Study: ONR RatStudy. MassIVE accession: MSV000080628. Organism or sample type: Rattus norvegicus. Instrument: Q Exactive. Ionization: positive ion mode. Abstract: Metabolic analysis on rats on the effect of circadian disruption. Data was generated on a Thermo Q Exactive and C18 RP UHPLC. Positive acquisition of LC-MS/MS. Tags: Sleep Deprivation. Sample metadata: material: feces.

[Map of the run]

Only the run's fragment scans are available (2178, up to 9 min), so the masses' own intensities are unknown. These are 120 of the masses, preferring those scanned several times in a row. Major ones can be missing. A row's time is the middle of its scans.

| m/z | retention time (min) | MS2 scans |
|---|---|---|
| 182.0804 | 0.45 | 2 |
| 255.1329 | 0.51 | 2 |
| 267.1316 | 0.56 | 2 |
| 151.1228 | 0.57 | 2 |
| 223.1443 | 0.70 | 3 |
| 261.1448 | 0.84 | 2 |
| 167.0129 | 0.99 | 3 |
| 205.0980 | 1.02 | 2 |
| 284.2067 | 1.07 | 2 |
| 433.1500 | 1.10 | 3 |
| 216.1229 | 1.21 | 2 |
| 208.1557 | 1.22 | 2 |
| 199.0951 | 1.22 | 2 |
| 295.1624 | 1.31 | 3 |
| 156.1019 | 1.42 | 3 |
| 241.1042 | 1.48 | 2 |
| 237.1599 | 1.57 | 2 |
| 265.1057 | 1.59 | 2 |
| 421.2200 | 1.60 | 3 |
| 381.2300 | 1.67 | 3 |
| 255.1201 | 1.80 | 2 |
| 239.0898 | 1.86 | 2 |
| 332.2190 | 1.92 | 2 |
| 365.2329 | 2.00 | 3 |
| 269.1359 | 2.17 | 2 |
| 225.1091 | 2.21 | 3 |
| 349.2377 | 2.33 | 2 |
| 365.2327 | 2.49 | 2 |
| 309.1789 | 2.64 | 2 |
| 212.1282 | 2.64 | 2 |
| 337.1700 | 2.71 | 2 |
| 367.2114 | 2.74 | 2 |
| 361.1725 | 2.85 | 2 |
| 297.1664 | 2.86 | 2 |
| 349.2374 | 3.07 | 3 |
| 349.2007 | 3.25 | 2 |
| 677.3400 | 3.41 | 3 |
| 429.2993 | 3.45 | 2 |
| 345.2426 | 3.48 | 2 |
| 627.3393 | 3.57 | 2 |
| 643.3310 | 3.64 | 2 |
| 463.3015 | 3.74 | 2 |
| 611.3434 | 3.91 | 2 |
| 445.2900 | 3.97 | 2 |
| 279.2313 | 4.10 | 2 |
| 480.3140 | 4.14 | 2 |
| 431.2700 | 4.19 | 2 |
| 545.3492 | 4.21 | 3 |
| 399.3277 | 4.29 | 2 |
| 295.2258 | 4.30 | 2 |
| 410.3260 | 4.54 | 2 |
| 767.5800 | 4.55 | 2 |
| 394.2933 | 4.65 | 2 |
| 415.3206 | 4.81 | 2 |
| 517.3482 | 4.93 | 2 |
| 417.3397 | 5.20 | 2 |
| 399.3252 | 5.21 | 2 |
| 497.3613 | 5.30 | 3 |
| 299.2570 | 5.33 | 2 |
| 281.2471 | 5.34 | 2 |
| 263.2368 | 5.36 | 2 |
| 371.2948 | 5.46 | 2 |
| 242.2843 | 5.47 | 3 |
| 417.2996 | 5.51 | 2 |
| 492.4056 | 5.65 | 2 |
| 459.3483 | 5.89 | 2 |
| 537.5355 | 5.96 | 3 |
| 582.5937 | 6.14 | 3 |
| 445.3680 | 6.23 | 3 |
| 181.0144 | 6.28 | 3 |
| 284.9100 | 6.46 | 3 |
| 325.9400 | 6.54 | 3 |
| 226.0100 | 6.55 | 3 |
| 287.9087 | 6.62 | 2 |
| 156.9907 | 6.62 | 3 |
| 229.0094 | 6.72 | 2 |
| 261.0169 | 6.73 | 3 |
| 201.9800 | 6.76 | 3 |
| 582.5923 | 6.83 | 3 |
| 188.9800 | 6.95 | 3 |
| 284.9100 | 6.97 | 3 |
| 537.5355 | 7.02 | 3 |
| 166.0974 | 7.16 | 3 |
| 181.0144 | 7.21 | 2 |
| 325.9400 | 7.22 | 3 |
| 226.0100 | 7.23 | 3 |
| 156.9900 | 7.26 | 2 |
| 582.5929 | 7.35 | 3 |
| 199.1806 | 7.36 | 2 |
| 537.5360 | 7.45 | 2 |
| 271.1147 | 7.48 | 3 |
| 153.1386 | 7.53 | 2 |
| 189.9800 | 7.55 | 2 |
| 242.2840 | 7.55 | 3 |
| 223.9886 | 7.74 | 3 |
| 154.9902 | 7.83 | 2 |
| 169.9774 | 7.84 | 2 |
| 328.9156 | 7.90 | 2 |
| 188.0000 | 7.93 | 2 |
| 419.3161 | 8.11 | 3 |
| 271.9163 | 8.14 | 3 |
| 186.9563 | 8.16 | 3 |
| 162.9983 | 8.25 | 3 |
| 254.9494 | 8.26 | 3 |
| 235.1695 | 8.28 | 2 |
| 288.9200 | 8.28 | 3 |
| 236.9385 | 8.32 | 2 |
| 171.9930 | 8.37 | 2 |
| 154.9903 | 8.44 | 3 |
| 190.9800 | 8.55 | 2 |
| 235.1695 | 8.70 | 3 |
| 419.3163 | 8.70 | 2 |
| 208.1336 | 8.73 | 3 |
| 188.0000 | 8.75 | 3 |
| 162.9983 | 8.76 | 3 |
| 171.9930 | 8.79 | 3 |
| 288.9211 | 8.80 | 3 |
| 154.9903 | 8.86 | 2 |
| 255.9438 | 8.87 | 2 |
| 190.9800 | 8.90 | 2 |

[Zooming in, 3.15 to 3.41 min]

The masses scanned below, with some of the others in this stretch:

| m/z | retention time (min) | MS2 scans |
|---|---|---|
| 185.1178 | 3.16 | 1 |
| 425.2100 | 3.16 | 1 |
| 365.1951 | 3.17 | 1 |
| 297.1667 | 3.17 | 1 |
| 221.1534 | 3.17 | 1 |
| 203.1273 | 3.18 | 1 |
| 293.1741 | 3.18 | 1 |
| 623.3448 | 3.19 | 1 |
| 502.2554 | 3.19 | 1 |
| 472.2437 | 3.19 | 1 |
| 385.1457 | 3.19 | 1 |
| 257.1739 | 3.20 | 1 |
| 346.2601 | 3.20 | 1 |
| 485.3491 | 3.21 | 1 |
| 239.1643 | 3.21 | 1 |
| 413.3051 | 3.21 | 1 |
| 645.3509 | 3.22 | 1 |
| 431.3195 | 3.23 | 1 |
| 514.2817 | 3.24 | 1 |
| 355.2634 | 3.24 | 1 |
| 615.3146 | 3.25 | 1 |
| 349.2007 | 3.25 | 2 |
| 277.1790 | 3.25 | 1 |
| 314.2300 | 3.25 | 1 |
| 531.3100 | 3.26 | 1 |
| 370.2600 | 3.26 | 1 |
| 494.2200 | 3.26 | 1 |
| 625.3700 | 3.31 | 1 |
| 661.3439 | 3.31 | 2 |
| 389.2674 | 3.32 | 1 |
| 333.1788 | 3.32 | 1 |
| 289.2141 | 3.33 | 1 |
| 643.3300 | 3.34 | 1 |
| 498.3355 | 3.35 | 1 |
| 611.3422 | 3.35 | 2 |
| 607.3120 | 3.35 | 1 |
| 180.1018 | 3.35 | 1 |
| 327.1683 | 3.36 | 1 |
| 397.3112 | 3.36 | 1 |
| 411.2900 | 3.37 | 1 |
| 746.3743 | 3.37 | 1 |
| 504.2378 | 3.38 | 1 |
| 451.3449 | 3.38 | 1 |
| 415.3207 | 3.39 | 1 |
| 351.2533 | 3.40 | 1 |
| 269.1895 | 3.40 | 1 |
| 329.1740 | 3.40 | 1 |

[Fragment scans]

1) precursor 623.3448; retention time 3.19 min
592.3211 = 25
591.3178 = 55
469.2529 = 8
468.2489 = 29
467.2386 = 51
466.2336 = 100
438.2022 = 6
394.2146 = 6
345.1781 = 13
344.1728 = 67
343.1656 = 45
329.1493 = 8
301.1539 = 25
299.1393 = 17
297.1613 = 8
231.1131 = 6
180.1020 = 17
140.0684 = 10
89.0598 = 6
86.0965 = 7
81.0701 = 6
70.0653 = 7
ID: Losses from the precursor: CH4O to 591.3178. Small ions: 89.0598 C4H9O2+, 86.0965 C5H12N+, 81.0701 C6H9+, 70.0653 C4H8N+.

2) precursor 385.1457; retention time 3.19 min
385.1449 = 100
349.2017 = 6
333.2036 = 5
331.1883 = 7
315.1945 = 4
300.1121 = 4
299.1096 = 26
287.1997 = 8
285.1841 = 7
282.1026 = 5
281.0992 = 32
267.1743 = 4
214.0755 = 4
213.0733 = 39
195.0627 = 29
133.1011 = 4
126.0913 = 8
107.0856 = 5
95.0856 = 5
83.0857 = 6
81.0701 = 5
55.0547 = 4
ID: Tentative composition C16H26NaO9+.
Annotated peaks: m/z 55.0547 C4H7+; m/z 81.0701 C6H9+; m/z 83.0857 C6H11+; m/z 95.0856 C7H11+; m/z 107.0856 C8H11+; m/z 133.1011 C10H13+; m/z 195.0627 C8H12NaO4+; m/z 213.0733 C8H14NaO5+; m/z 281.0992 C12H18NaO6+; m/z 299.1096 C12H20NaO7+ loss of C4H6O2; m/z 385.1449 C16H26NaO9+ (precursor)

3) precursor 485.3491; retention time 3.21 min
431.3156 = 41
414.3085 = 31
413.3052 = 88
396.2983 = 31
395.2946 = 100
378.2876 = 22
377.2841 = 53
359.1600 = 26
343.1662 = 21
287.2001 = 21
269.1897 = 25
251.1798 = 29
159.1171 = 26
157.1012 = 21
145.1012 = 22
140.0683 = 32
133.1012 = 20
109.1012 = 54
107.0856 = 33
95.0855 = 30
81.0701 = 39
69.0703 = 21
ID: Tentative composition C27H49O7+.
Annotated peaks: m/z 69.0703 C5H9+; m/z 81.0701 C6H9+; m/z 95.0855 C7H11+; m/z 107.0856 C8H11+; m/z 109.1012 C8H13+; m/z 133.1012 C10H13+; m/z 145.1012 C11H13+; m/z 157.1012 C12H13+; m/z 159.1171 C12H15+; m/z 251.1798 C19H23+; m/z 395.2946 C27H39O2+; m/z 413.3052 C27H41O3+; m/z 431.3156 C27H43O4+ loss of 3 H2O

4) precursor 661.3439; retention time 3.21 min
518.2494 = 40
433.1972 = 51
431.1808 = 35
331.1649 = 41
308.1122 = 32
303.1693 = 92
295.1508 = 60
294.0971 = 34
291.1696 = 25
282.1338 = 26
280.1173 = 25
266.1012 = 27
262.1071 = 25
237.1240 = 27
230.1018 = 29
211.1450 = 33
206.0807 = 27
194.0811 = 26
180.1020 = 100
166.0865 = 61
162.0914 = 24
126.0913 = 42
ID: Tentative composition C33H49N4O10+.
Annotated peaks: m/z 126.0913 C7H12NO+; m/z 162.0914 C10H12NO+; m/z 166.0865 C9H12NO2+; m/z 180.1020 C10H14NO2+; m/z 194.0811 C10H12NO3+; m/z 206.0807 C11H12NO3+; m/z 211.1450 C11H19N2O2+; m/z 230.1018 C10H16NO5+; m/z 237.1240 C12H17N2O3+; m/z 262.1071 C14H16NO4+; m/z 280.1173 C14H18NO5+; m/z 282.1338 C14H20NO5+; m/z 291.1696 C16H23N2O3+; m/z 294.0971 C14H16NO6+; m/z 295.1508 C11H23N2O7+; m/z 303.1693 C17H23N2O3+; m/z 308.1122 C15H18NO6+; m/z 331.1649 C18H23N2O4+; m/z 431.1808 C22H27N2O7+; m/z 433.1972 C22H29N2O7+; m/z 518.2494 C26H36N3O8+

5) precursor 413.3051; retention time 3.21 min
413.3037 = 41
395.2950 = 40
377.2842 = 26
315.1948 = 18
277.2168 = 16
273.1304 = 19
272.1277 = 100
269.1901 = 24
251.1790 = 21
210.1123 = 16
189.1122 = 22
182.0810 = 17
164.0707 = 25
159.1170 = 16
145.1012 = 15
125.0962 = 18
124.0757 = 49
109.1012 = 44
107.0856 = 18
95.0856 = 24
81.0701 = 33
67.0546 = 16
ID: The ion is C27H41O3+.
Chance of each structure: Calcipotriol, C=C1C(=CC=C2CCCC3(C)C2CCC3C(C)C=CC(O)C2CC2)CC(O)CC1O as [M+H]+ (11%); CC(C)(O)CCC(O)C(C)(O)C1CCC2=C3C=CC4CC(O)C(O)CC4(C)C3CCC21C as [M+H-2H2O]+ (5%); CC(C)(O)CC=CC(C)(O)C1CCC2(O)C3=CCC4CC(O)C(O)CC4(C)C3CCC12C as [M+H-2H2O]+ (4%); not listed (80%)
Annotated peaks: m/z 67.0546 C5H7+; m/z 81.0701 C6H9+; m/z 95.0856 C7H11+; m/z 107.0856 C8H11+; m/z 109.1012 C8H13+; m/z 125.0962 C8H13O+; m/z 145.1012 C11H13+; m/z 159.1170 C12H15+; m/z 251.1790 C19H23+; m/z 269.1901 C19H25O+; m/z 277.2168 C18H29O2+; m/z 315.1948 C20H27O3+ loss of C7H14; m/z 377.2842 C27H37O+ loss of 2 H2O; m/z 395.2950 C27H39O2+ loss of H2O; m/z 413.3037 C27H41O3+ (precursor)

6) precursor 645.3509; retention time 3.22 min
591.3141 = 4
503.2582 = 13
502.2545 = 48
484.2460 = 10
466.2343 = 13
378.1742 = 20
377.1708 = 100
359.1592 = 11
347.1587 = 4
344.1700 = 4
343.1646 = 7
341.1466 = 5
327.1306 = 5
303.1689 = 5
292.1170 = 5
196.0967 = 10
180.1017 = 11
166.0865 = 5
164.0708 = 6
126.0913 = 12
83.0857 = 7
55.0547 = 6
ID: Likely formula C33H48N4O9 ([M+H]+, ion C33H49N4O9+).
Annotated peaks: m/z 55.0547 C4H7+; m/z 83.0857 C6H11+; m/z 126.0913 C7H12NO+; m/z 164.0708 C9H10NO2+; m/z 166.0865 C9H12NO2+; m/z 180.1017 C10H14NO2+; m/z 196.0967 C10H14NO3+; m/z 292.1170 C15H18NO5+; m/z 303.1689 C17H23N2O3+; m/z 327.1306 C13H19N4O6+; m/z 341.1466 C14H21N4O6+; m/z 343.1646 C19H23N2O4+; m/z 344.1700 C16H26NO7+; m/z 347.1587 C18H23N2O5+; m/z 359.1592 C19H23N2O5+; m/z 377.1708 C19H25N2O6+; m/z 466.2343 C26H32N3O5+; m/z 502.2545 C26H36N3O7+

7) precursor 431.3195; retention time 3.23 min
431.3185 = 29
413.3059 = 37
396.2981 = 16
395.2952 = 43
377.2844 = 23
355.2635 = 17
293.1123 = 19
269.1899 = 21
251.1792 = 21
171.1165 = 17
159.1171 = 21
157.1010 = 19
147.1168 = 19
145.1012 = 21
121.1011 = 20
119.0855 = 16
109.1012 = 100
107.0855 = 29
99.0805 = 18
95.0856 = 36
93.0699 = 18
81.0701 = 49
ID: Small ions: 171.1165 C13H15+, 159.1171 C12H15+, 157.1010 C12H13+, 147.1168 C11H15+, 145.1012 C11H13+, 119.0855 C9H11+, 109.1012 C8H13+, 107.0855 C8H11+, 95.0856 C7H11+, 93.0699 C7H9+, 81.0701 C6H9+.

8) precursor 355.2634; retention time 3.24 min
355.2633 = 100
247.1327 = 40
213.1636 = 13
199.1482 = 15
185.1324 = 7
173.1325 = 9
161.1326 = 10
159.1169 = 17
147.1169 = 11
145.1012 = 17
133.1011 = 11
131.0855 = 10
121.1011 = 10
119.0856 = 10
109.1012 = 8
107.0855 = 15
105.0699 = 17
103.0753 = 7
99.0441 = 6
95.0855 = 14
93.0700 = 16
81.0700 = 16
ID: The ion is C24H35O2+. Class: Steroids and steroid derivatives. Possibly formed in the source.
Annotated peaks: m/z 81.0700 C6H9+; m/z 93.0700 C7H9+; m/z 95.0855 C7H11+; m/z 99.0441 C5H7O2+; m/z 103.0753 C5H11O2+; m/z 105.0699 C8H9+; m/z 107.0855 C8H11+; m/z 109.1012 C8H13+; m/z 119.0856 C9H11+; m/z 131.0855 C10H11+; m/z 133.1011 C10H13+; m/z 145.1012 C11H13+; m/z 147.1169 C11H15+; m/z 159.1169 C12H15+; m/z 161.1326 C12H17+; m/z 173.1325 C13H17+; m/z 185.1324 C14H17+; m/z 199.1482 C15H19+; m/z 213.1636 C16H21+; m/z 355.2633 C24H35O2+ (precursor)

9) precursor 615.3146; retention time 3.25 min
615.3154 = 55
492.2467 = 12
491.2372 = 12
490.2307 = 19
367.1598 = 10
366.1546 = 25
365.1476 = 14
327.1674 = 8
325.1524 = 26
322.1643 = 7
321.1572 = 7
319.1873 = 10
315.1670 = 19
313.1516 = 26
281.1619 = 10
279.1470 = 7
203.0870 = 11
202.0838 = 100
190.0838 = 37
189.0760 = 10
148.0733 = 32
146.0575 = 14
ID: Tentatively Urobilinogen, CCC1=C(C)C(Cc2[nH]c(Cc3[nH]c(CC4NC(=O)C(C)=C4CC)c(C)c3CCC(=O)O)c(CCC(=O)O)c2C)NC1=O (C33H44N4O6, [M+Na]+). Class: Tetrapyrroles and derivatives.
Chance of each structure for C33H44N4O6 [M+Na]+: Urobilinogen, CCC1=C(C)C(Cc2[nH]c(Cc3[nH]c(CC4NC(=O)C(C)=C4CC)c(C)c3CCC(=O)O)c(CCC(=O)O)c2C)NC1=O (64%); CCC1=C(C)C(Cc2[nH]c(Cc3[nH]c(CC4NC(=O)C(CC)=C4C)c(C)c3CCC(=O)O)c(CCC(=O)O)c2C)NC1=O (4%); not listed (32%)
Annotated peaks: m/z 146.0575 C7H9NNaO+; m/z 148.0733 C7H11NNaO+; m/z 190.0838 C9H13NNaO2+; m/z 202.0838 C10H13NNaO2+; m/z 491.2372 C28H36NaO6+; m/z 615.3154 C33H44N4NaO6+ (precursor)

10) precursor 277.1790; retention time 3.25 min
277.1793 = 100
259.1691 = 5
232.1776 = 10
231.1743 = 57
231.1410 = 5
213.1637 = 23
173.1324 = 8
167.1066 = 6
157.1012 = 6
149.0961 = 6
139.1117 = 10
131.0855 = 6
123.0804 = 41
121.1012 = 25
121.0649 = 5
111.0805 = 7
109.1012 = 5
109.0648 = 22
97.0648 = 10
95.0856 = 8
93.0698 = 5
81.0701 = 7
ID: Tentatively 13-Keto-8(14)-Podocarpen-18-oic acid, CC1(C(=O)O)CCCC2(C)C3CCC(=O)C=C3CCC12 (C17H24O3, [M+H]+).
Chance of each structure for C17H24O3 [M+H]+: 13-Keto-8(14)-Podocarpen-18-oic acid, CC1(C(=O)O)CCCC2(C)C3CCC(=O)C=C3CCC12 (61%); CC1(C(=O)O)CCC2C(CCC3=CC(=O)CCC32C)C1 (4%); CC(C)=C1CC(C)(C(=O)O)C23CCCC12CC(=O)CC3 (3%); not listed (32%)
Annotated peaks: m/z 81.0701 C6H9+; m/z 93.0698 C7H9+; m/z 95.0856 C7H11+; m/z 97.0648 C6H9O+; m/z 109.0648 C7H9O+; m/z 109.1012 C8H13+; m/z 111.0805 C7H11O+; m/z 121.0649 C8H9O+; m/z 123.0804 C8H11O+; m/z 131.0855 C10H11+; m/z 139.1117 C9H15O+; m/z 149.0961 C10H13O+; m/z 157.1012 C12H13+; m/z 167.1066 C10H15O2+; m/z 173.1324 C13H17+; m/z 213.1637 C16H21+ loss of CH2O2 + H2O; m/z 231.1743 C16H23O+ loss of CH2O2; m/z 259.1691 C17H23O2+ loss of H2O; m/z 277.1793 C17H25O3+ (precursor)

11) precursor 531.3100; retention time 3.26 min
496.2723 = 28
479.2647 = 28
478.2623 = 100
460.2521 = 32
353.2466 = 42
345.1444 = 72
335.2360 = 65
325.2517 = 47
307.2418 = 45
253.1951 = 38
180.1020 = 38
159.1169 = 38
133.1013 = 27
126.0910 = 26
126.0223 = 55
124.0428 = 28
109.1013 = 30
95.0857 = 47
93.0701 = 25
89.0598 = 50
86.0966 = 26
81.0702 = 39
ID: Tentative composition C26H47N2O7S+.
Annotated peaks: m/z 81.0702 C6H9+; m/z 86.0966 C5H12N+; m/z 93.0701 C7H9+; m/z 95.0857 C7H11+; m/z 109.1013 C8H13+; m/z 124.0428 C3H10NO2S+; m/z 126.0223 C2H8NO3S+; m/z 126.0910 C7H12NO+; m/z 133.1013 C10H13+; m/z 159.1169 C12H15+; m/z 180.1020 C10H14NO2+; m/z 253.1951 C19H25+; m/z 325.2517 C23H33O+; m/z 460.2521 C26H38NO4S+; m/z 478.2623 C26H40NO5S+ loss of 2 H2O + NH3; m/z 496.2723 C26H42NO6S+ loss of H2O + NH3

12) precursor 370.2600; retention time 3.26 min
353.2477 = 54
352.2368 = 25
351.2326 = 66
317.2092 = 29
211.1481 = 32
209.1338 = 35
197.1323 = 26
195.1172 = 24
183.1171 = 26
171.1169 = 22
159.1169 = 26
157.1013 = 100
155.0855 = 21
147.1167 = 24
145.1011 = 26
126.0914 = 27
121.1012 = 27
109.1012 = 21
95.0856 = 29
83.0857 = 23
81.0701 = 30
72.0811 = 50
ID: The ion is C20H36NO5+. A better scan would help confirm this.
Annotated peaks: m/z 81.0701 C6H9+; m/z 83.0857 C6H11+; m/z 95.0856 C7H11+; m/z 109.1012 C8H13+; m/z 145.1011 C11H13+; m/z 147.1167 C11H15+; m/z 155.0855 C12H11+; m/z 157.1013 C12H13+; m/z 159.1169 C12H15+; m/z 171.1169 C13H15+; m/z 183.1171 C14H15+; m/z 195.1172 C15H15+; m/z 197.1323 C15H17+; m/z 317.2092 C20H29O3+ loss of 2 H2O + NH3

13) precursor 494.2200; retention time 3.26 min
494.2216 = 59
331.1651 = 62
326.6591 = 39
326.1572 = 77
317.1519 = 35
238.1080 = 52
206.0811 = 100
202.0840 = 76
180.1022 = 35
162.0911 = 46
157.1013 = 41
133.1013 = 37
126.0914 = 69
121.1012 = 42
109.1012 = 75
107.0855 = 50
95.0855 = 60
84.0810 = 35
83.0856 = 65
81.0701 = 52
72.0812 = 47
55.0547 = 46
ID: Candidate ion formulas, none certain: C25H36NO7S+ 0.17. Small ions: 157.1013 C12H13+, 133.1013 C10H13+, 109.1012 C8H13+, 107.0855 C8H11+, 95.0855 C7H11+, 84.0810 C5H10N+, 83.0856 C6H11+, 81.0701 C6H9+, 72.0812 C4H10N+, 55.0547 C4H7+. Possible markers: 84.0810 (lysine or pipecolate immonium).

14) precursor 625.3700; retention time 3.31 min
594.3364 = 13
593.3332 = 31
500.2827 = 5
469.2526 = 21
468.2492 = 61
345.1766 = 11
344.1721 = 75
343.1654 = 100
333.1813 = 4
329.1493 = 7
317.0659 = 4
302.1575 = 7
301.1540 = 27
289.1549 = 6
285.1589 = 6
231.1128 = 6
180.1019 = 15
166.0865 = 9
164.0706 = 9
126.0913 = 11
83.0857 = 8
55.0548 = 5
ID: Small ions: 83.0857 C6H11+, 55.0548 C4H7+.

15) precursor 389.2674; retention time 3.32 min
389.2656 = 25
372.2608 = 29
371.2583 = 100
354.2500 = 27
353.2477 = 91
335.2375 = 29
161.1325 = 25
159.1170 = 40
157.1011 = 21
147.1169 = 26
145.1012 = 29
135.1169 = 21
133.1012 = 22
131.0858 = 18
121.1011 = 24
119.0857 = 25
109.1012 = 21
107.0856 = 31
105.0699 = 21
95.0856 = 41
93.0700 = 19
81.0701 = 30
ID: The ion is C24H37O4+. Class: Steroids and steroid derivatives. A better scan would help confirm this.
Annotated peaks: m/z 81.0701 C6H9+; m/z 93.0700 C7H9+; m/z 95.0856 C7H11+; m/z 105.0699 C8H9+; m/z 107.0856 C8H11+; m/z 109.1012 C8H13+; m/z 119.0857 C9H11+; m/z 131.0858 C10H11+; m/z 133.1012 C10H13+; m/z 135.1169 C10H15+; m/z 145.1012 C11H13+; m/z 147.1169 C11H15+; m/z 157.1011 C12H13+; m/z 159.1170 C12H15+; m/z 161.1325 C12H17+; m/z 335.2375 C24H31O+ loss of 3 H2O; m/z 353.2477 C24H33O2+ loss of 2 H2O; m/z 371.2583 C24H35O3+ loss of H2O; m/z 389.2656 C24H37O4+ (precursor)

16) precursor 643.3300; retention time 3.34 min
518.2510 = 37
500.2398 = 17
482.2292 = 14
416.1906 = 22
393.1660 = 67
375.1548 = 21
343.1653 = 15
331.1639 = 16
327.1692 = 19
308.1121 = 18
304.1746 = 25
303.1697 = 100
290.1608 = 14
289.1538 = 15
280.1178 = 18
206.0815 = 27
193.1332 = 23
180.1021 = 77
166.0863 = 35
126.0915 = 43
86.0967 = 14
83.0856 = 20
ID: Tentative composition C33H47N4O9+. A better scan would help confirm this.
Annotated peaks: m/z 83.0856 C6H11+; m/z 86.0967 C5H12N+; m/z 126.0915 C7H12NO+; m/z 166.0863 C9H12NO2+; m/z 180.1021 C10H14NO2+; m/z 193.1332 C11H17N2O+; m/z 206.0815 C11H12NO3+; m/z 280.1178 C14H18NO5+; m/z 289.1538 C16H21N2O3+; m/z 290.1608 C13H24NO6+; m/z 303.1697 C17H23N2O3+; m/z 308.1121 C15H18NO6+; m/z 327.1692 C19H23N2O3+; m/z 331.1639 C18H23N2O4+; m/z 343.1653 C19H23N2O4+; m/z 375.1548 C19H23N2O6+; m/z 393.1660 C19H25N2O7+; m/z 416.1906 C19H30NO9+; m/z 482.2292 C26H32N3O6+

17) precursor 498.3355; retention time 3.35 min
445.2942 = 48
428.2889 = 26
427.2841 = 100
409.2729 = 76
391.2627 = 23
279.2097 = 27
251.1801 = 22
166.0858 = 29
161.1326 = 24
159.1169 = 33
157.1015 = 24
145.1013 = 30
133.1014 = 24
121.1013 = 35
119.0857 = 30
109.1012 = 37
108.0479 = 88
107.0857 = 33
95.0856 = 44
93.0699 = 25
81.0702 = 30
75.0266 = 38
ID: Small ions: 161.1326 C12H17+, 159.1169 C12H15+, 157.1015 C12H13+, 145.1013 C11H13+, 133.1014 C10H13+, 119.0857 C9H11+, 109.1012 C8H13+, 107.0857 C8H11+, 95.0856 C7H11+, 93.0699 C7H9+, 81.0702 C6H9+.

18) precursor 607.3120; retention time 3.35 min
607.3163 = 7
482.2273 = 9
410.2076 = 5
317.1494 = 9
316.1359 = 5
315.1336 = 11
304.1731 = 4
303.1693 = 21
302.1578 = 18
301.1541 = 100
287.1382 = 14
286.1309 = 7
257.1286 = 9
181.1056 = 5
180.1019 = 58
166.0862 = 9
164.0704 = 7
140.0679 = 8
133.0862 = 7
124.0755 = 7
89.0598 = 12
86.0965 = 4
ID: Likely formula C33H42N4O7 ([M+H]+, ion C33H43N4O7+). Class: Tetrapyrroles and derivatives.
Annotated peaks: m/z 86.0965 C5H12N+; m/z 124.0755 C7H10NO+; m/z 164.0704 C9H10NO2+; m/z 166.0862 C9H12NO2+; m/z 180.1019 C10H14NO2+; m/z 257.1286 C15H17N2O2+; m/z 287.1382 C16H19N2O3+; m/z 301.1541 C17H21N2O3+; m/z 303.1693 C17H23N2O3+; m/z 315.1336 C17H19N2O4+; m/z 317.1494 C17H21N2O4+; m/z 410.2076 C23H28N3O4+; m/z 482.2273 C26H32N3O6+; m/z 607.3163 C33H43N4O7+ (precursor)

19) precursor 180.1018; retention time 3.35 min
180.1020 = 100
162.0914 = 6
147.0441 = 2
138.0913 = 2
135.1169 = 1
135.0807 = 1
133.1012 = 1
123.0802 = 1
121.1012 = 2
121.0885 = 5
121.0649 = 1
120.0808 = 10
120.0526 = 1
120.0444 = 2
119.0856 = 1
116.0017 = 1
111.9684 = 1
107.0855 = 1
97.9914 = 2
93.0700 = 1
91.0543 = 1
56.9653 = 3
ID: Likely formula C10H13NO2 ([M+H]+, ion C10H14NO2+).
Annotated peaks: m/z 91.0543 C7H7+ loss of C3H7NO2; m/z 93.0700 C7H9+ loss of C3H5NO2; m/z 107.0855 C8H11+ loss of C2H3NO2; m/z 119.0856 C9H11+ loss of CH3NO2; m/z 120.0444 C7H6NO+ loss of C3H8O; m/z 120.0808 C8H10N+ loss of C2H4O2; m/z 121.0649 C8H9O+ loss of C2H5NO; m/z 123.0802 C8H11O+ loss of C2H3NO; m/z 135.0807 C9H11O+ loss of CH3NO; m/z 138.0913 C8H12NO+ loss of C2H2O; m/z 162.0914 C10H12NO+ loss of H2O; m/z 180.1020 C10H14NO2+ (precursor)

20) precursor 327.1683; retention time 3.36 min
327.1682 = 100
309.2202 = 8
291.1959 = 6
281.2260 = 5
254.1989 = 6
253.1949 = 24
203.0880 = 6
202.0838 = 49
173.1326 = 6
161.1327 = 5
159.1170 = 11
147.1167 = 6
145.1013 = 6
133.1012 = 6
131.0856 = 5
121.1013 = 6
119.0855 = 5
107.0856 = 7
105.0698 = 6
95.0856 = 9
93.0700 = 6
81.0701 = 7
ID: Small ions: 173.1326 C13H17+, 161.1327 C12H17+, 159.1170 C12H15+, 147.1167 C11H15+, 145.1013 C11H13+, 133.1012 C10H13+, 131.0856 C10H11+, 119.0855 C9H11+, 107.0856 C8H11+, 105.0698 C8H9+, 95.0856 C7H11+, 93.0700 C7H9+, 81.0701 C6H9+.

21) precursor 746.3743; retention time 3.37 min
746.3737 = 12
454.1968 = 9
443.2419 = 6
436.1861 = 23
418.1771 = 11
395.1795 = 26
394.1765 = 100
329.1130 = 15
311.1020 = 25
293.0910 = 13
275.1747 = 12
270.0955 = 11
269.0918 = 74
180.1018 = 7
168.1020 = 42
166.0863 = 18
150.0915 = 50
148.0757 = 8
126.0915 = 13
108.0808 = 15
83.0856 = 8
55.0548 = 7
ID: Small ions: 108.0808 C7H10N+, 83.0856 C6H11+, 55.0548 C4H7+.

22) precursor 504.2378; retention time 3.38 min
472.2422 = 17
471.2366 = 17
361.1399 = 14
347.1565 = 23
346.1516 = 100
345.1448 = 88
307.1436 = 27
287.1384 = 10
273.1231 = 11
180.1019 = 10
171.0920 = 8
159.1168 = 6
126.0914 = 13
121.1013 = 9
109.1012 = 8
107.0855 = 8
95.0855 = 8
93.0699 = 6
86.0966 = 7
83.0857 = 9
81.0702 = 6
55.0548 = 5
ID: Small ions: 159.1168 C12H15+, 109.1012 C8H13+, 107.0855 C8H11+, 95.0855 C7H11+, 93.0699 C7H9+, 86.0966 C5H12N+, 83.0857 C6H11+, 81.0702 C6H9+, 55.0548 C4H7+.

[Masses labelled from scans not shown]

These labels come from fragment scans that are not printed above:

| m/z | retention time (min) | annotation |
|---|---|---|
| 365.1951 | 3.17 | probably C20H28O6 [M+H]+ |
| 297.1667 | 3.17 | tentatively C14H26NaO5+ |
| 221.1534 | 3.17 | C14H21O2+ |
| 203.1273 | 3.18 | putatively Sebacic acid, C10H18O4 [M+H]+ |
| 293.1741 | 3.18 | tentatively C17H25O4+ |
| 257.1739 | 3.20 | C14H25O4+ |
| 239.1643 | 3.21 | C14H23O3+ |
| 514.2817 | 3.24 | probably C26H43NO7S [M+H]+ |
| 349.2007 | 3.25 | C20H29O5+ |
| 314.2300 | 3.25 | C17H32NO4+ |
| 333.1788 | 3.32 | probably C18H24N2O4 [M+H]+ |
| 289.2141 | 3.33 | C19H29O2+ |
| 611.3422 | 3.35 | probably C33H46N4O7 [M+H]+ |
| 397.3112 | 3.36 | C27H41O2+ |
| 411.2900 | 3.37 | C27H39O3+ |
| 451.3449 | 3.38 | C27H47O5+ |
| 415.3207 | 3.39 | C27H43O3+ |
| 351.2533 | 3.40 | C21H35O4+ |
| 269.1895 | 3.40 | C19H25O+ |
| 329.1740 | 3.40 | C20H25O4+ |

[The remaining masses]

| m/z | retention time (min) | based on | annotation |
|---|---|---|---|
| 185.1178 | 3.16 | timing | probably [M+H-H2O]+ of the molecule that gives 203.1273 (putatively Sebacic acid) |
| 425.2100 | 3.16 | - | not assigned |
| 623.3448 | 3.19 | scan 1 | not assigned |
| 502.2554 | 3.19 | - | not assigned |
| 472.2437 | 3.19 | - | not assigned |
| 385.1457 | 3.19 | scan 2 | tentatively C16H26NaO9+ |
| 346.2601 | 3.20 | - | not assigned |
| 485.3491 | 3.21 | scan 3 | tentatively C27H49O7+ |
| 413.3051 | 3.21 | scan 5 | C27H41O3+ |
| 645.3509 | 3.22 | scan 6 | probably C33H48N4O9 [M+H]+ |
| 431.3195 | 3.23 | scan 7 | not assigned |
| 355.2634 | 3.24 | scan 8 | C24H35O2+ |
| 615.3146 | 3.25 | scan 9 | tentatively Urobilinogen, C33H44N4O6 [M+Na]+ |
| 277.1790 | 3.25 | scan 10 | tentatively 13-Keto-8(14)-Podocarpen-18-oic acid, C17H24O3 [M+H]+ |
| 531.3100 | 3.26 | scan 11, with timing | probably [M+NH4]+ of the molecule that gives 514.2817 (C26H43NO7S) |
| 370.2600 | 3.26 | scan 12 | probably C20H36NO5+ |
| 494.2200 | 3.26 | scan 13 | not assigned |
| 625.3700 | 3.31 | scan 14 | not assigned |
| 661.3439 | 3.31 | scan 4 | tentatively C33H49N4O10+ |
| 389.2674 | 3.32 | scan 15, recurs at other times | probably C24H37O4+ (perhaps background, or a peak's tail) |
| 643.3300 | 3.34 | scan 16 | tentatively C33H47N4O9+ |
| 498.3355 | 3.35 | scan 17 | not assigned |
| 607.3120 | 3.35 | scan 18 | probably C33H42N4O7 [M+H]+ |
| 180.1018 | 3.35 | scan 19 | probably C10H13NO2 [M+H]+ |
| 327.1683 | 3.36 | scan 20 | not assigned |
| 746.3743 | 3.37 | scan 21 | not assigned |
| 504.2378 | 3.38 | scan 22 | not assigned |

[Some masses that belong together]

- At 3.18 min, 2 masses probably come from one molecule, putatively Sebacic acid (C10H18O4): 203.1273 [M+H]+ and 185.1178 [M+H-H2O]+.
- At 3.24 min, 2 masses probably come from one molecule, C26H43NO7S: 514.2817 [M+H]+ and 531.3100 [M+NH4]+.